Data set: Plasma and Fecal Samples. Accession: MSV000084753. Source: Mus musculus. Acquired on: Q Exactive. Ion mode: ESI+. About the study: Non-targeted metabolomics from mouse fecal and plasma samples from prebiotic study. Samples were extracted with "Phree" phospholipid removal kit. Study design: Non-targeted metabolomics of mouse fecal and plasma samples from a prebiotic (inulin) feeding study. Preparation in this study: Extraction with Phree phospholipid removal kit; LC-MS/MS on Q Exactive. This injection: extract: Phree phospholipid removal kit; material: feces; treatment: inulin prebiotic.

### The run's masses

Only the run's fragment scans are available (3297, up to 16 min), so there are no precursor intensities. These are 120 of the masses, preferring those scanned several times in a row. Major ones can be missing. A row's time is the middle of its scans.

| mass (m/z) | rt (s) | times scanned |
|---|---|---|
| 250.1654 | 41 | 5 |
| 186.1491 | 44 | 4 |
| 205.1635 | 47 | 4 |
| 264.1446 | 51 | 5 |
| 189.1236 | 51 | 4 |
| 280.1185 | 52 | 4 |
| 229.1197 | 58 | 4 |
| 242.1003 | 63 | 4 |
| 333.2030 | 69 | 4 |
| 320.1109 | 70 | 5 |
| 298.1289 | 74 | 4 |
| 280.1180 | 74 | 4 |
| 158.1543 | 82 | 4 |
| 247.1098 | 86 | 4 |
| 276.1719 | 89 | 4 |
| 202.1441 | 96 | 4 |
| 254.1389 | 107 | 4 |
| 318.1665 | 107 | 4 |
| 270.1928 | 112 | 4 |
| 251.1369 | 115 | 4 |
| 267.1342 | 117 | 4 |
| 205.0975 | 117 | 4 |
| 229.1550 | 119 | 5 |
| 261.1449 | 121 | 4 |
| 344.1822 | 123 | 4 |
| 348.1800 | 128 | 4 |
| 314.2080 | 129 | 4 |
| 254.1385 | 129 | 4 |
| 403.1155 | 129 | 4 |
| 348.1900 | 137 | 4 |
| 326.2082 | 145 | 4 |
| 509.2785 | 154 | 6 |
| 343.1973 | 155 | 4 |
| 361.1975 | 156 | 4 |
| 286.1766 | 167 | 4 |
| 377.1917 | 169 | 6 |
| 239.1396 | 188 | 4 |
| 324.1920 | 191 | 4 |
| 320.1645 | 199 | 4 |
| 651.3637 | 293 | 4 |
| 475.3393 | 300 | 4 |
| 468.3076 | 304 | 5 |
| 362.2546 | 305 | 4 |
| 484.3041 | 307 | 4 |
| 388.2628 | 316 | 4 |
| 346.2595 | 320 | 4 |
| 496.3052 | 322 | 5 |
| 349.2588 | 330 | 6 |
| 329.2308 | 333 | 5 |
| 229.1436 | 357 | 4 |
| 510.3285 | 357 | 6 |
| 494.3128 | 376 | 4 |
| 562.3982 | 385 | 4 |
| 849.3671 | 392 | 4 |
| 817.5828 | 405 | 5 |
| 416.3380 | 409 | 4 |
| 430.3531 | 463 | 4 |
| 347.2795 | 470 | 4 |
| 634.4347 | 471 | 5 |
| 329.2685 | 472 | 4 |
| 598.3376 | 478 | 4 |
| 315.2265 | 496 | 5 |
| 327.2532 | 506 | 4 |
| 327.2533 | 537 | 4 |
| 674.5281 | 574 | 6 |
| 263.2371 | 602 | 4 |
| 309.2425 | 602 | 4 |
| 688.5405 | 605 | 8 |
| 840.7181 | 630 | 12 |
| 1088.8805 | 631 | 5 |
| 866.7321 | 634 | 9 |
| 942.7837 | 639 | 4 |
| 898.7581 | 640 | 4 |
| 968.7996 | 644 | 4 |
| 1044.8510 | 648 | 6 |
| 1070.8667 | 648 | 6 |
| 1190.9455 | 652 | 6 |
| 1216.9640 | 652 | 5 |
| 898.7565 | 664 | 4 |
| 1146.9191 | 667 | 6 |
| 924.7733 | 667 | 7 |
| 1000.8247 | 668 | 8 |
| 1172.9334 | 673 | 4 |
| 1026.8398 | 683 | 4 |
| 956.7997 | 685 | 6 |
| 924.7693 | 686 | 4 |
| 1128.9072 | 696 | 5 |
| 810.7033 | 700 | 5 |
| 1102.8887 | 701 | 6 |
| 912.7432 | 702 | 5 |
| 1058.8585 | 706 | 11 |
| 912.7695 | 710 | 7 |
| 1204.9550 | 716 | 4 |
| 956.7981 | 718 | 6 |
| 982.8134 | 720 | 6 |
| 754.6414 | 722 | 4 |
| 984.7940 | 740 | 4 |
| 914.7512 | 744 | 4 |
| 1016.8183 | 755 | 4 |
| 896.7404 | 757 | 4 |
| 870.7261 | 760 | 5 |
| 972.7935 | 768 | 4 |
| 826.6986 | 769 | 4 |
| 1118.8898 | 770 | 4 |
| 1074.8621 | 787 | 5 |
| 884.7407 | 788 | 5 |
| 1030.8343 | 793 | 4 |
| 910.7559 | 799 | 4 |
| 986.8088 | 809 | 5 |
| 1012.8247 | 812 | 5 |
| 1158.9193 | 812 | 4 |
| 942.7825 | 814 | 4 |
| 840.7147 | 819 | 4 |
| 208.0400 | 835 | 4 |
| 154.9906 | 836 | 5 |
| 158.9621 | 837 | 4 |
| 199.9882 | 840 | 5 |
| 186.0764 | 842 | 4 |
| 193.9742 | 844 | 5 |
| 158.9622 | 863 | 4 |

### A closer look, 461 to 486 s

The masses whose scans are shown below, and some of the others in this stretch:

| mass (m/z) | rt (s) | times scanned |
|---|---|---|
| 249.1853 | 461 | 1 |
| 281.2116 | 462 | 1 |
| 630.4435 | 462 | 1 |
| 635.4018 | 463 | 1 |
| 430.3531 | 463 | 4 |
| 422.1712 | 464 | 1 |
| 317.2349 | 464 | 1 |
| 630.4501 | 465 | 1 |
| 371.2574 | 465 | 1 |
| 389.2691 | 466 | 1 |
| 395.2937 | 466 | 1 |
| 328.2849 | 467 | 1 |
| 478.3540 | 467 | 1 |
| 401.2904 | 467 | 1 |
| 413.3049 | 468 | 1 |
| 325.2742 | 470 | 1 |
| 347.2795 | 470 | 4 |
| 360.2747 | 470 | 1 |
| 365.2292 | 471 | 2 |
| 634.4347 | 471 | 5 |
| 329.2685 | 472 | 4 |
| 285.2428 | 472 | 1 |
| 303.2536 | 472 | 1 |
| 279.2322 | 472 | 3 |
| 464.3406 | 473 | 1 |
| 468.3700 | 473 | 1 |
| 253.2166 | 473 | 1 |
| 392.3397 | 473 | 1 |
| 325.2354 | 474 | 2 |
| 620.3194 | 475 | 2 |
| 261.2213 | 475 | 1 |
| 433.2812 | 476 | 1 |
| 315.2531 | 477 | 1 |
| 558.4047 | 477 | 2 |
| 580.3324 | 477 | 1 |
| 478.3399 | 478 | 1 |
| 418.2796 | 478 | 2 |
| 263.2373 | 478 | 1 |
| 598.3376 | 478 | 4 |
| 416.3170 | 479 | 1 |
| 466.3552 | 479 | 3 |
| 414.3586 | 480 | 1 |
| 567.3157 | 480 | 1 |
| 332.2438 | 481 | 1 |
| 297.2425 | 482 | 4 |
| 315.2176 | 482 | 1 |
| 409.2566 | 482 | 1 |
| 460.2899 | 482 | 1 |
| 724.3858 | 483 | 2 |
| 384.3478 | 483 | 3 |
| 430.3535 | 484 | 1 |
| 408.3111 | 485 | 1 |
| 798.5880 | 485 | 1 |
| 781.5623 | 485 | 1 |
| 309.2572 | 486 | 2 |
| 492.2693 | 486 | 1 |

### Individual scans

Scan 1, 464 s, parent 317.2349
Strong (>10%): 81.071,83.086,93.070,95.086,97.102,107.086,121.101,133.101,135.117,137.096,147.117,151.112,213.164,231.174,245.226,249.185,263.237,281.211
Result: Likely formula C17H32O5 ([M+H]+, ion C17H33O5+).
Peaks:
- 81.071 = C6H9+
- 83.086 = C6H11+
- 93.070 = C7H9+
- 95.086 = C7H11+
- 97.102 = C7H13+
- 107.086 = C8H11+
- 121.101 = C9H13+
- 133.101 = C10H13+
- 135.117 = C10H15+
- 137.096 = C9H13O+
- 147.117 = C11H15+
- 151.112 = C10H15O+
- 213.164 = C16H21+
- 231.174 = C16H23O+
- 249.185 = C16H25O2+
- 281.211 = C17H29O3+ loss of 2 H2O

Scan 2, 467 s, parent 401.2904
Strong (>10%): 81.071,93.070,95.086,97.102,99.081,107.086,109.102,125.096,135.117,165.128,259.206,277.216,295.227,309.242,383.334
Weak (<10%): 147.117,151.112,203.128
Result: By mass alone: 147.117 C11H15+, 135.117 C10H15+, 109.102 C8H13+, 107.086 C8H11+, 99.081 C6H11O+, 97.102 C7H13+, 95.086 C7H11+, 93.070 C7H9+, 81.071 C6H9+. Formula candidates: C22H41O6+, score 0.47. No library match. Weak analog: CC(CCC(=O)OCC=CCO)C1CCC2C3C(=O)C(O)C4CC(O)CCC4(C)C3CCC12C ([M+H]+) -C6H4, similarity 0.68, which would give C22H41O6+.

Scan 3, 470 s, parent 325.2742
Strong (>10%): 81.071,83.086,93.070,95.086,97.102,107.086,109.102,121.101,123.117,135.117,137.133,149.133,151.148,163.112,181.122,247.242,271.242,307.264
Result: Composition C20H37O3+; not identified further.
Peaks:
- 81.071 = C6H9+
- 83.086 = C6H11+
- 93.070 = C7H9+
- 95.086 = C7H11+
- 97.102 = C7H13+
- 107.086 = C8H11+
- 109.102 = C8H13+
- 121.101 = C9H13+
- 123.117 = C9H15+
- 135.117 = C10H15+
- 137.133 = C10H17+
- 149.133 = C11H17+
- 151.148 = C11H19+
- 163.112 = C11H15O+
- 181.122 = C11H17O2+
- 247.242 = C18H31+ loss of C2H6O3
- 271.242 = C20H31+ loss of 3 H2O
- 307.264 = C20H35O2+ loss of H2O

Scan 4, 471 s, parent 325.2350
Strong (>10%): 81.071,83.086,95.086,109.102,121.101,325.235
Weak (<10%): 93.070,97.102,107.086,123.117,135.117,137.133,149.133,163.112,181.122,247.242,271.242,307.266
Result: Best ion formula, uncertain: C17H34NaO4+.
Peaks:
- 81.071 = C6H9+
- 83.086 = C6H11+
- 93.070 = C7H9+
- 95.086 = C7H11+
- 97.102 = C7H13+
- 107.086 = C8H11+
- 109.102 = C8H13+
- 121.101 = C9H13+
- 123.117 = C9H15+
- 135.117 = C10H15+
- 137.133 = C10H17+
- 149.133 = C11H17+
- 163.112 = C11H15O+
- 325.235 = C17H34NaO4+ precursor

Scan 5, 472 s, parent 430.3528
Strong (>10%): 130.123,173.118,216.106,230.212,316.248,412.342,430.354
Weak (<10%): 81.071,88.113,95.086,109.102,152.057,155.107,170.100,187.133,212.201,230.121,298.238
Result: Best ion formula, uncertain: C24H48NO5+. This scan alone may not settle the call.
Peaks:
- 81.071 = C6H9+
- 88.113 = C5H14N+
- 95.086 = C7H11+
- 109.102 = C8H13+
- 130.123 = C7H16NO+
- 155.107 = C9H15O2+
- 173.118 = C9H17O3+
- 187.133 = C10H19O3+
- 212.201 = C13H26NO+
- 230.212 = C13H28NO2+
- 298.238 = C17H32NO3+
- 316.248 = C17H34NO4+
- 412.342 = C24H46NO4+ loss of H2O
- 430.354 = C24H48NO5+ precursor

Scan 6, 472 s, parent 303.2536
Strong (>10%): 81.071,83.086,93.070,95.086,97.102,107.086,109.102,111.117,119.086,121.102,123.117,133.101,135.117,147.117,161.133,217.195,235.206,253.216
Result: Likely formula C17H34O4 ([M+H]+, ion C17H35O4+). Likely class: Fatty Acyls.
Structure candidates for C17H34O4 [M+H]+, most likely first:
- 28% methyl 10,16-dihydroxyhexadecanoate, COC(=O)CCCCCCCCC(O)CCCCCCO
- 14% methyl 9,16-dihydroxyhexadecanoate, COC(=O)CCCCCCCC(O)CCCCCCCO
- 4% methyl 7,16-dihydroxyhexadecanoate, COC(=O)CCCCCC(O)CCCCCCCCCO
- 3% methyl 8,16-dihydroxyhexadecanoate, COC(=O)CCCCCCC(O)CCCCCCCCO
- 51% something else
Peaks:
- 81.071 = C6H9+
- 83.086 = C6H11+
- 93.070 = C7H9+
- 95.086 = C7H11+
- 97.102 = C7H13+
- 107.086 = C8H11+
- 109.102 = C8H13+
- 111.117 = C8H15+
- 119.086 = C9H11+
- 121.102 = C9H13+
- 123.117 = C9H15+
- 133.101 = C10H13+
- 135.117 = C10H15+
- 147.117 = C11H15+
- 161.133 = C12H17+
- 217.195 = C16H25+
- 235.206 = C16H27O+
- 253.216 = C16H29O2+

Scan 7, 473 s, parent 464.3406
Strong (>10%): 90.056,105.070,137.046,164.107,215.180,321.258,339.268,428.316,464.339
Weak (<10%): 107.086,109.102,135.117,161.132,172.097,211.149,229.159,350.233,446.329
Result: Likely Ala-DCA, CC(NC(=O)CCC(C)C1CCC2C3CCC4CC(O)CCC4(C)C3CC(O)C12C)C(=O)O or a close isomer (C27H45NO5, [M+H]+). Likely class: Steroids and steroid derivatives.
Peaks:
- 90.056 = C3H8NO2+
- 105.070 = C8H9+
- 107.086 = C8H11+
- 109.102 = C8H13+
- 135.117 = C10H15+
- 161.132 = C12H17+
- 164.107 = C10H14NO+
- 172.097 = C8H14NO3+
- 211.149 = C16H19+
- 215.180 = C16H23+
- 229.159 = C16H21O+
- 321.258 = C24H33+
- 339.268 = C24H35O+
- 350.233 = C20H32NO4+
- 428.316 = C27H42NO3+ loss of 2 H2O
- 446.329 = C27H44NO4+ loss of H2O
- 464.339 = C27H46NO5+ precursor

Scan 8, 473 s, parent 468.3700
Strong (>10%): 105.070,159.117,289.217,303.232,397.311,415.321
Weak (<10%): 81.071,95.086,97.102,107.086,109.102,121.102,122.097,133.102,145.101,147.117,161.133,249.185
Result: trihydroxycholestanoic acid, C27H46O5, [M+NH4]+, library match (level 2). SMILES CC(CCCC(C)C1CCC2C3C(O)CC4CC(O)CCC4(C)C3CC(O)C12C)C(=O)O. Class: Lipids and lipid-like molecules / Steroids and steroid derivatives.
Peaks:
- 81.071 = C6H9+
- 95.086 = C7H11+
- 97.102 = C7H13+
- 105.070 = C8H9+
- 107.086 = C8H11+
- 109.102 = C8H13+
- 121.102 = C9H13+
- 133.102 = C10H13+
- 145.101 = C11H13+
- 147.117 = C11H15+
- 159.117 = C12H15+
- 161.133 = C12H17+
- 397.311 = C27H41O2+
- 415.321 = C27H43O3+ loss of 2 H2O + NH3

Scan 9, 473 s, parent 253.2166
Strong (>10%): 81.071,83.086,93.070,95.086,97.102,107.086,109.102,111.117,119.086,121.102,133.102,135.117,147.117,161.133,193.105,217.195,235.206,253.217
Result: Composition C16H29O2+; not identified further.
Peaks:
- 81.071 = C6H9+
- 83.086 = C6H11+
- 93.070 = C7H9+
- 95.086 = C7H11+
- 97.102 = C7H13+
- 107.086 = C8H11+
- 109.102 = C8H13+
- 111.117 = C8H15+
- 119.086 = C9H11+
- 121.102 = C9H13+
- 133.102 = C10H13+
- 135.117 = C10H15+
- 217.195 = C16H25+ loss of 2 H2O
- 235.206 = C16H27O+ loss of H2O
- 253.217 = C16H29O2+ precursor

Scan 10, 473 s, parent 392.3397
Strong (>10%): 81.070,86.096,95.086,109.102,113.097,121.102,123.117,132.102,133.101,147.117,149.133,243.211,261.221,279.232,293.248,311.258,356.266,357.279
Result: By mass alone: 149.133 C11H17+, 147.117 C11H15+, 133.101 C10H13+, 132.102 C6H14NO2+, 123.117 C9H15+, 121.102 C9H13+, 113.097 C7H13O+, 109.102 C8H13+, 95.086 C7H11+, 86.096 C5H12N+, 81.070 C6H9+. Commonly read as 86.096 (leucine or isoleucine immonium), though other structures fit. No confident formula. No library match.

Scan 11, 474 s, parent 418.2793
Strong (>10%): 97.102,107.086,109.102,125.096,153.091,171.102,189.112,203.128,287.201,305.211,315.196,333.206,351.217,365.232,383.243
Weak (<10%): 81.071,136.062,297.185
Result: Likely formula C21H36O7 ([M+NH4]+, ion C21H40NO7+).
Peaks:
- 81.071 = C6H9+
- 97.102 = C7H13+
- 107.086 = C8H11+
- 109.102 = C8H13+
- 125.096 = C8H13O+
- 153.091 = C9H13O2+
- 171.102 = C9H15O3+
- 189.112 = C9H17O4+
- 203.128 = C10H19O4+
- 287.201 = C19H27O2+
- 305.211 = C19H29O3+
- 315.196 = C20H27O3+
- 333.206 = C20H29O4+
- 351.217 = C20H31O5+
- 365.232 = C21H33O5+ loss of 2 H2O + NH3
- 383.243 = C21H35O6+ loss of H2O + NH3

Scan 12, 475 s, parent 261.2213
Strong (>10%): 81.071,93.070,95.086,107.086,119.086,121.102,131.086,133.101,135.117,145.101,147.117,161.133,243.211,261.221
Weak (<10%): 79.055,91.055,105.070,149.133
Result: Composition C18H29O+; not identified further. Likely class: Fatty Acyls.
Peaks:
- 79.055 = C6H7+
- 81.071 = C6H9+
- 91.055 = C7H7+
- 93.070 = C7H9+
- 95.086 = C7H11+
- 105.070 = C8H9+
- 107.086 = C8H11+
- 119.086 = C9H11+
- 121.102 = C9H13+
- 131.086 = C10H11+
- 133.101 = C10H13+
- 135.117 = C10H15+
- 145.101 = C11H13+
- 147.117 = C11H15+
- 149.133 = C11H17+
- 161.133 = C12H17+
- 243.211 = C18H27+ loss of H2O
- 261.221 = C18H29O+ precursor

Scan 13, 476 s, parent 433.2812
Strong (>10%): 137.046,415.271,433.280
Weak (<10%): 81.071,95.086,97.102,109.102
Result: Best ion formula, uncertain: C23H37N4O4+.
Peaks:
- 137.046 = C5H5N4O+
- 415.271 = C23H35N4O3+ loss of H2O
- 433.280 = C23H37N4O4+ precursor

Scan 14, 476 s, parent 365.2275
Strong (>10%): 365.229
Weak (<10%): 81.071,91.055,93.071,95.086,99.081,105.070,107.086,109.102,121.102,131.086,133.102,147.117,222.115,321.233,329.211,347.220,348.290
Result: By mass alone: 147.117 C11H15+, 133.102 C10H13+, 131.086 C10H11+, 121.102 C9H13+, 109.102 C8H13+, 107.086 C8H11+, 105.070 C8H9+, 99.081 C6H11O+, 95.086 C7H11+, 93.071 C7H9+, 91.055 C7H7+, 81.071 C6H9+. Commonly read as 91.055 (benzyl or tropylium), though other structures fit. No confident formula. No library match.

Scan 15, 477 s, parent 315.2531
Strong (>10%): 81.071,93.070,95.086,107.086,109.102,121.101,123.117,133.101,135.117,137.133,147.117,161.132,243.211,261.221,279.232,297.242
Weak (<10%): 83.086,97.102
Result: Composition C18H35O4+; not identified further.
Peaks:
- 81.071 = C6H9+
- 83.086 = C6H11+
- 93.070 = C7H9+
- 95.086 = C7H11+
- 97.102 = C7H13+
- 107.086 = C8H11+
- 109.102 = C8H13+
- 121.101 = C9H13+
- 123.117 = C9H15+
- 133.101 = C10H13+
- 135.117 = C10H15+
- 137.133 = C10H17+
- 147.117 = C11H15+
- 161.132 = C12H17+
- 243.211 = C18H27+
- 261.221 = C18H29O+ loss of 3 H2O
- 279.232 = C18H31O2+ loss of 2 H2O
- 297.242 = C18H33O3+ loss of H2O

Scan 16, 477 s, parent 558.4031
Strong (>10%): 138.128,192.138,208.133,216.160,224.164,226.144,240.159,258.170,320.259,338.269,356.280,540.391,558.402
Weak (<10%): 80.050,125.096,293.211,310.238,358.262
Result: Formula candidates: C30H56NO8+, score 0.60. Top candidate: [M+H]+ of C30H55NO8. Under C30H56NO8+: assigned ions: 540.391 C30H54NO7+, 358.262 C19H36NO5+, 356.280 C20H38NO4+, 338.269 C20H36NO3+, 320.259 C20H34NO2+, 310.238 C18H32NO3+, 293.211 C18H29O3+, 258.170 C13H24NO4+, 240.159 C13H22NO3+, 226.144 C12H20NO3+, 224.164 C13H22NO2+, 216.160 C11H22NO3+, 208.133 C12H18NO2+, 192.138 C12H18NO+, 138.128 C9H16N+, 125.096 C8H13O+, 80.050 C5H6N+. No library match.

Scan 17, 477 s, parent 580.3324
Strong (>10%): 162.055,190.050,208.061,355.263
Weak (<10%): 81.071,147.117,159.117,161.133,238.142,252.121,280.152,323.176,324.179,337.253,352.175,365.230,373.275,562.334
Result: By mass alone: 159.117 C12H15+. No confident formula. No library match. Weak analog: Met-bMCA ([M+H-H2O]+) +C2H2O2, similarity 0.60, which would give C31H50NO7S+.

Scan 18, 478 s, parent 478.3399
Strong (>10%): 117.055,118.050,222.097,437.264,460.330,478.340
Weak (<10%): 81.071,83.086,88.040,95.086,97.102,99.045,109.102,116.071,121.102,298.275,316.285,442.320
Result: Losses from the precursor: H2O to 460.330, 2 H2O to 442.320. By mass alone: 121.102 C9H13+, 118.050 C4H8NO3+, 117.055 C5H9O3+, 116.071 C5H10NO2+, 109.102 C8H13+, 99.045 C5H7O2+, 97.102 C7H13+, 95.086 C7H11+, 88.040 C3H6NO2+, 83.086 C6H11+, 81.071 C6H9+. No confident formula. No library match.

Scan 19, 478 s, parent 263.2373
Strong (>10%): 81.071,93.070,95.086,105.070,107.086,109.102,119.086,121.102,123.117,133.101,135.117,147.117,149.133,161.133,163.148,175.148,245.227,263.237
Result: Composition C18H31O+; not identified further. Likely class: Fatty Acyls.
Peaks:
- 81.071 = C6H9+
- 93.070 = C7H9+
- 95.086 = C7H11+
- 105.070 = C8H9+
- 107.086 = C8H11+
- 109.102 = C8H13+
- 119.086 = C9H11+
- 121.102 = C9H13+
- 123.117 = C9H15+
- 133.101 = C10H13+
- 135.117 = C10H15+
- 147.117 = C11H15+
- 149.133 = C11H17+
- 161.133 = C12H17+
- 163.148 = C12H19+
- 175.148 = C13H19+ loss of C5H12O
- 245.227 = C18H29+ loss of H2O
- 263.237 = C18H31O+ precursor

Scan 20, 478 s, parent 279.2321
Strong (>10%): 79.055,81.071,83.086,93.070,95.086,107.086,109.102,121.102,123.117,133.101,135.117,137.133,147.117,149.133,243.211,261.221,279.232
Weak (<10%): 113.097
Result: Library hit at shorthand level: FA 18:3 | C18H30O2 | [M+H]+. Belongs to fatty acid.
Peaks:
- 79.055 = C6H7+
- 81.071 = C6H9+
- 83.086 = C6H11+
- 93.070 = C7H9+
- 95.086 = C7H11+
- 107.086 = C8H11+
- 109.102 = C8H13+
- 121.102 = C9H13+
- 123.117 = C9H15+
- 133.101 = C10H13+
- 135.117 = C10H15+
- 137.133 = C10H17+
- 147.117 = C11H15+
- 149.133 = C11H17+
- 243.211 = C18H27+ loss of 2 H2O
- 261.221 = C18H29O+ loss of H2O
- 279.232 = C18H31O2+ precursor

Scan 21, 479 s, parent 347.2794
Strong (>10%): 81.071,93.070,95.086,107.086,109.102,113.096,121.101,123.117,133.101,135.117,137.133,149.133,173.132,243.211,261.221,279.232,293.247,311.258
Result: Likely formula C19H38O5 ([M+H]+, ion C19H39O5+). Likely class: Fatty Acyls.
Structure candidates for C19H38O5 [M+H]+, most likely first:
- 4% methyl 9,10,18-trihydroxyoctadecanoate, COC(=O)CCCCCCCC(O)C(O)CCCCCCCCO
- 4% 9,18-dihydroxy-10-methoxyoctadecanoic acid, COC(CCCCCCCCO)C(O)CCCCCCCC(=O)O
- 4% 10,18-dihydroxy-9-methoxyoctadecanoic acid, COC(CCCCCCCC(=O)O)C(O)CCCCCCCCO
- 88% something else
Peaks:
- 81.071 = C6H9+
- 93.070 = C7H9+
- 95.086 = C7H11+
- 107.086 = C8H11+
- 109.102 = C8H13+
- 113.096 = C7H13O+
- 121.101 = C9H13+
- 123.117 = C9H15+
- 133.101 = C10H13+
- 135.117 = C10H15+
- 137.133 = C10H17+
- 149.133 = C11H17+
- 173.132 = C13H17+
- 243.211 = C18H27+
- 261.221 = C18H29O+
- 279.232 = C18H31O2+
- 293.247 = C19H33O2+ loss of 3 H2O
- 311.258 = C19H35O3+ loss of 2 H2O

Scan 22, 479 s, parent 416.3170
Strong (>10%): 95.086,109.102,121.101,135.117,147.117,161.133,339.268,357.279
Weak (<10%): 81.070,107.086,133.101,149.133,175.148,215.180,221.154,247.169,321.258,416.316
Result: Composition C26H42NO3+; not identified further.
Peaks:
- 81.070 = C6H9+
- 95.086 = C7H11+
- 107.086 = C8H11+
- 109.102 = C8H13+
- 121.101 = C9H13+
- 133.101 = C10H13+
- 135.117 = C10H15+
- 147.117 = C11H15+
- 149.133 = C11H17+
- 161.133 = C12H17+
- 175.148 = C13H19+
- 215.180 = C16H23+
- 221.154 = C14H21O2+
- 247.169 = C16H23O2+
- 321.258 = C24H33+
- 339.268 = C24H35O+ loss of C2H7NO2
- 357.279 = C24H37O2+ loss of C2H5NO
- 416.316 = C26H42NO3+ precursor

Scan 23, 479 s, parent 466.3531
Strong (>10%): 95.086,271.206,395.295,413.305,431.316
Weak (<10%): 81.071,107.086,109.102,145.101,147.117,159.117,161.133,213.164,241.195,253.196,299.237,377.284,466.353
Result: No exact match. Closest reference: trihydroxycholestanoic acid, CC(CCCC(C)C1CCC2C3C(O)CC4CC(O)CCC4(C)C3CC(O)C12C)C(=O)O ([M+NH4]+ 468.3684), shifted by -2.0157 (-H2). Formula C27H44O5, [M+NH4]+. Reads as two fewer hydrogens (one more ring or double bond). The link is tentative.
Peaks:
- 81.071 = C6H9+
- 95.086 = C7H11+
- 107.086 = C8H11+
- 109.102 = C8H13+
- 145.101 = C11H13+
- 147.117 = C11H15+
- 159.117 = C12H15+
- 161.133 = C12H17+
- 213.164 = C16H21+
- 241.195 = C18H25+
- 253.196 = C19H25+
- 377.284 = C27H37O+
- 395.295 = C27H39O2+
- 413.305 = C27H41O3+ loss of 2 H2O + NH3
- 431.316 = C27H43O4+ loss of H2O + NH3
- 466.353 = C27H48NO5+ precursor

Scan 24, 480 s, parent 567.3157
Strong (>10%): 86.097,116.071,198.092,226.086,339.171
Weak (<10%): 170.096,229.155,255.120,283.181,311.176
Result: Best ion formula, uncertain: C31H43N4O6+. This scan alone may not settle the call.
Peaks:
- 86.097 = C5H12N+
- 116.071 = C5H10NO2+
- 198.092 = C13H12NO+
- 226.086 = C14H12NO2+
- 229.155 = C11H21N2O3+
- 311.176 = C19H23N2O2+
- 339.171 = C20H23N2O3+

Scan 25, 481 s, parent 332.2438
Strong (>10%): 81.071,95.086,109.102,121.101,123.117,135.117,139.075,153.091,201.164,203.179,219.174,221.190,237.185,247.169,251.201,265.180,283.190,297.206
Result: Composition C17H34NO5+; not identified further.
Peaks:
- 81.071 = C6H9+
- 95.086 = C7H11+
- 109.102 = C8H13+
- 121.101 = C9H13+
- 123.117 = C9H15+
- 135.117 = C10H15+
- 139.075 = C8H11O2+
- 153.091 = C9H13O2+
- 201.164 = C15H21+
- 203.179 = C15H23+
- 219.174 = C15H23O+
- 221.190 = C15H25O+
- 237.185 = C15H25O2+
- 247.169 = C16H23O2+
- 251.201 = C16H27O2+
- 265.180 = C16H25O3+
- 283.190 = C16H27O4+
- 297.206 = C17H29O4+ loss of H2O + NH3

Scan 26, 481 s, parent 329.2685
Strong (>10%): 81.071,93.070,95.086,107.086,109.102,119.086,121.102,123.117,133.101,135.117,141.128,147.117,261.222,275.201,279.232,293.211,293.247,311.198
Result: Comes out with scan 21, and the two masses fit one molecule, C19H38O5, as [M+H]+ there and [M+H-H2O]+ here. The ion is then C19H37O4+.
Peaks:
- 81.071 = C6H9+
- 93.070 = C7H9+
- 95.086 = C7H11+
- 107.086 = C8H11+
- 109.102 = C8H13+
- 119.086 = C9H11+
- 121.102 = C9H13+
- 123.117 = C9H15+
- 133.101 = C10H13+
- 135.117 = C10H15+
- 141.128 = C9H17O+
- 147.117 = C11H15+
- 261.222 = C18H29O+
- 279.232 = C18H31O2+
- 293.247 = C19H33O2+ loss of 2 H2O

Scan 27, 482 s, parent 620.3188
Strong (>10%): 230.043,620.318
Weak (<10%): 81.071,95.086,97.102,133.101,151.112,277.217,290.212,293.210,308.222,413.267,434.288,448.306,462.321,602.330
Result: Formula candidates: C29H51NO11P+, score 0.18. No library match.

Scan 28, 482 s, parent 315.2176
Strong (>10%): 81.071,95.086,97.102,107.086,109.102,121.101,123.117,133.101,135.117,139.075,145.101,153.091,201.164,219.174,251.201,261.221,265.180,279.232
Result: Likely formula C17H30O5 ([M+H]+, ion C17H31O5+).
Peaks:
- 81.071 = C6H9+
- 95.086 = C7H11+
- 97.102 = C7H13+
- 107.086 = C8H11+
- 109.102 = C8H13+
- 121.101 = C9H13+
- 123.117 = C9H15+
- 133.101 = C10H13+
- 135.117 = C10H15+
- 139.075 = C8H11O2+
- 145.101 = C11H13+
- 153.091 = C9H13O2+
- 201.164 = C15H21+
- 219.174 = C15H23O+
- 251.201 = C16H27O2+ loss of CH2O2 + H2O
- 265.180 = C16H25O3+

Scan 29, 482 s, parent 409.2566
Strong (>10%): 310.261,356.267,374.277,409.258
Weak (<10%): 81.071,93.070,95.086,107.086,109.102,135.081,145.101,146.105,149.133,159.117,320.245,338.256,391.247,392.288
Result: Best ion formula, uncertain: C21H38NaO6+. Another ion of the same compound would help confirm this.

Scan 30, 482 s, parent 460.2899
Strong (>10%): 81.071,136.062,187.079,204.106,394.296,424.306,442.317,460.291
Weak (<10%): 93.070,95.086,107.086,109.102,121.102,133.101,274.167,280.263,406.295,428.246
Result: By mass alone: 133.101 C10H13+, 121.102 C9H13+, 109.102 C8H13+, 107.086 C8H11+, 95.086 C7H11+, 93.070 C7H9+, 81.071 C6H9+. No confident formula. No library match.

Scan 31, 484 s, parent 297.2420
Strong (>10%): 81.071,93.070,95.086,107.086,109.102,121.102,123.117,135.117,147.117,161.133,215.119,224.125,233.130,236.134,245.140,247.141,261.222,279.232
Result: Composition C18H33O3+; not identified further.
Peaks:
- 81.071 = C6H9+
- 93.070 = C7H9+
- 95.086 = C7H11+
- 107.086 = C8H11+
- 109.102 = C8H13+
- 121.102 = C9H13+
- 123.117 = C9H15+
- 135.117 = C10H15+
- 147.117 = C11H15+
- 161.133 = C12H17+
- 261.222 = C18H29O+ loss of 2 H2O
- 279.232 = C18H31O2+ loss of H2O

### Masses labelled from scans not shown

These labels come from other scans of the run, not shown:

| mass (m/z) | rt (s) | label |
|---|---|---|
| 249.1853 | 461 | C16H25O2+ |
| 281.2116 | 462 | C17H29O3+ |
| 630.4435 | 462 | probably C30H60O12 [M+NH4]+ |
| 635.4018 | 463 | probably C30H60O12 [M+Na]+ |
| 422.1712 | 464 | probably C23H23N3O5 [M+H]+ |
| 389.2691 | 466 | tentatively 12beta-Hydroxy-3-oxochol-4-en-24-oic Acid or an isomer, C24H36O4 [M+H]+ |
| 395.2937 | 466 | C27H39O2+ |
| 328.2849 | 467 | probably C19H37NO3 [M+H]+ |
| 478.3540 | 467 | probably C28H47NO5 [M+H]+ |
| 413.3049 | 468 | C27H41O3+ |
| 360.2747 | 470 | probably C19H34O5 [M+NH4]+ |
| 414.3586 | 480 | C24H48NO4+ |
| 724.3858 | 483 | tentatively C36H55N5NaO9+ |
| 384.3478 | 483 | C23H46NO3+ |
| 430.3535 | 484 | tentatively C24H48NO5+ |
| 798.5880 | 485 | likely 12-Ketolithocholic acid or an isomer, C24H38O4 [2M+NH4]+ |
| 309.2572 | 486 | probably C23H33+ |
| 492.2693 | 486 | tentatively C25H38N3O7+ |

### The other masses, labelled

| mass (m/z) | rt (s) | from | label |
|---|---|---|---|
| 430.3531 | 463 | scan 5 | tentatively C24H48NO5+ |
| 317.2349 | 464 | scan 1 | probably C17H32O5 [M+H]+ |
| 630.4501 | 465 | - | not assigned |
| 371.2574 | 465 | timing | probably [M+H-H2O]+ of the molecule that gives 389.2691 (tentatively 12beta-Hydroxy-3-oxochol-4-en-24-oic Acid or an isomer) |
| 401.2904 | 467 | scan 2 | not assigned |
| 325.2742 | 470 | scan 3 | C20H37O3+ |
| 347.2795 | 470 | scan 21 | probably C19H38O5 [M+H]+ |
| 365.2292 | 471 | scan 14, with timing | probably [M+Na]+ of the molecule that gives 360.2747 (C19H34O5) |
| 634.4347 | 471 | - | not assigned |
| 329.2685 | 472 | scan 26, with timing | probably [M+H-H2O]+ of the molecule that gives 347.2795 (C19H38O5) |
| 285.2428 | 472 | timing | probably [M+H-H2O]+ of the molecule that gives 303.2536 (C17H34O4) |
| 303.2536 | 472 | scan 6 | probably C17H34O4 [M+H]+ |
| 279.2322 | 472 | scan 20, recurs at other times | putatively FA 18:3, C18H30O2 [M+H]+ (perhaps background, or a peak's tail) |
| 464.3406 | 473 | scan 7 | likely Ala-DCA or an isomer, C27H45NO5 [M+H]+ |
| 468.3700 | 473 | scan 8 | putatively trihydroxycholestanoic acid, C27H46O5 [M+NH4]+ |
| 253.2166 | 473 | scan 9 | C16H29O2+ |
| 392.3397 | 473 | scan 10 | not assigned |
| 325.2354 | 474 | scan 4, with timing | probably [M+Na]+ of the molecule that gives 303.2536 (C17H34O4) |
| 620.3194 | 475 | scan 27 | not assigned |
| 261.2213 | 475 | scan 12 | C18H29O+ |
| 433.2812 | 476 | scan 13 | tentatively C23H37N4O4+ |
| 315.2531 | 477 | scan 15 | C18H35O4+ |
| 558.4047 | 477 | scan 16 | not assigned |
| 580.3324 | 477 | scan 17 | not assigned |
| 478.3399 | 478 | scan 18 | not assigned |
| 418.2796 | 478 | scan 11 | probably C21H36O7 [M+NH4]+ |
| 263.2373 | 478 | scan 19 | C18H31O+ |
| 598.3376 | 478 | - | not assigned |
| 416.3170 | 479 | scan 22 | C26H42NO3+ |
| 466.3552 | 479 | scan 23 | probably C27H44O5 [M+NH4]+ |
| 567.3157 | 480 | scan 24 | tentatively C31H43N4O6+ |
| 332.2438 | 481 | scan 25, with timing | probably [M+NH4]+ of the molecule that gives 315.2176 (C17H30O5) |
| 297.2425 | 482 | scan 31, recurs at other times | C18H33O3+ (perhaps background, or a peak's tail) |
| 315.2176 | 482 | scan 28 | probably C17H30O5 [M+H]+ |
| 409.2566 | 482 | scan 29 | tentatively C21H38NaO6+ |
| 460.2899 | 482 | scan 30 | not assigned |
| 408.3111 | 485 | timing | probably [M+NH4]+ of the molecule that gives 798.5880 (likely 12-Ketolithocholic acid or an isomer) |
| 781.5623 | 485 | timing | probably [2M+H]+ of the molecule that gives 798.5880 (likely 12-Ketolithocholic acid or an isomer) |

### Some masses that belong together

- At 466 s, 2 masses probably come from one molecule, tentatively 12beta-Hydroxy-3-oxochol-4-en-24-oic Acid or an isomer (C24H36O4): 389.2691 [M+H]+ and 371.2574 [M+H-H2O]+.
- At 470 s, 2 masses probably come from one molecule, C19H38O5: 347.2795 [M+H]+ and 329.2685 [M+H-H2O]+.
- At 470 s, 2 masses probably come from one molecule, C19H34O5: 360.2747 [M+NH4]+ and 365.2292 [M+Na]+.
- At 472 s, 3 masses probably come from one molecule, C17H34O4: 303.2536 [M+H]+, 325.2354 [M+Na]+ and 285.2428 [M+H-H2O]+.
- At 482 s, 2 masses probably come from one molecule, C17H30O5: 315.2176 [M+H]+ and 332.2438 [M+NH4]+.
- At 485 s, 3 masses probably come from one molecule, likely 12-Ketolithocholic acid or an isomer (C24H38O4): 798.5880 [2M+NH4]+, 408.3111 [M+NH4]+ and 781.5623 [2M+H]+.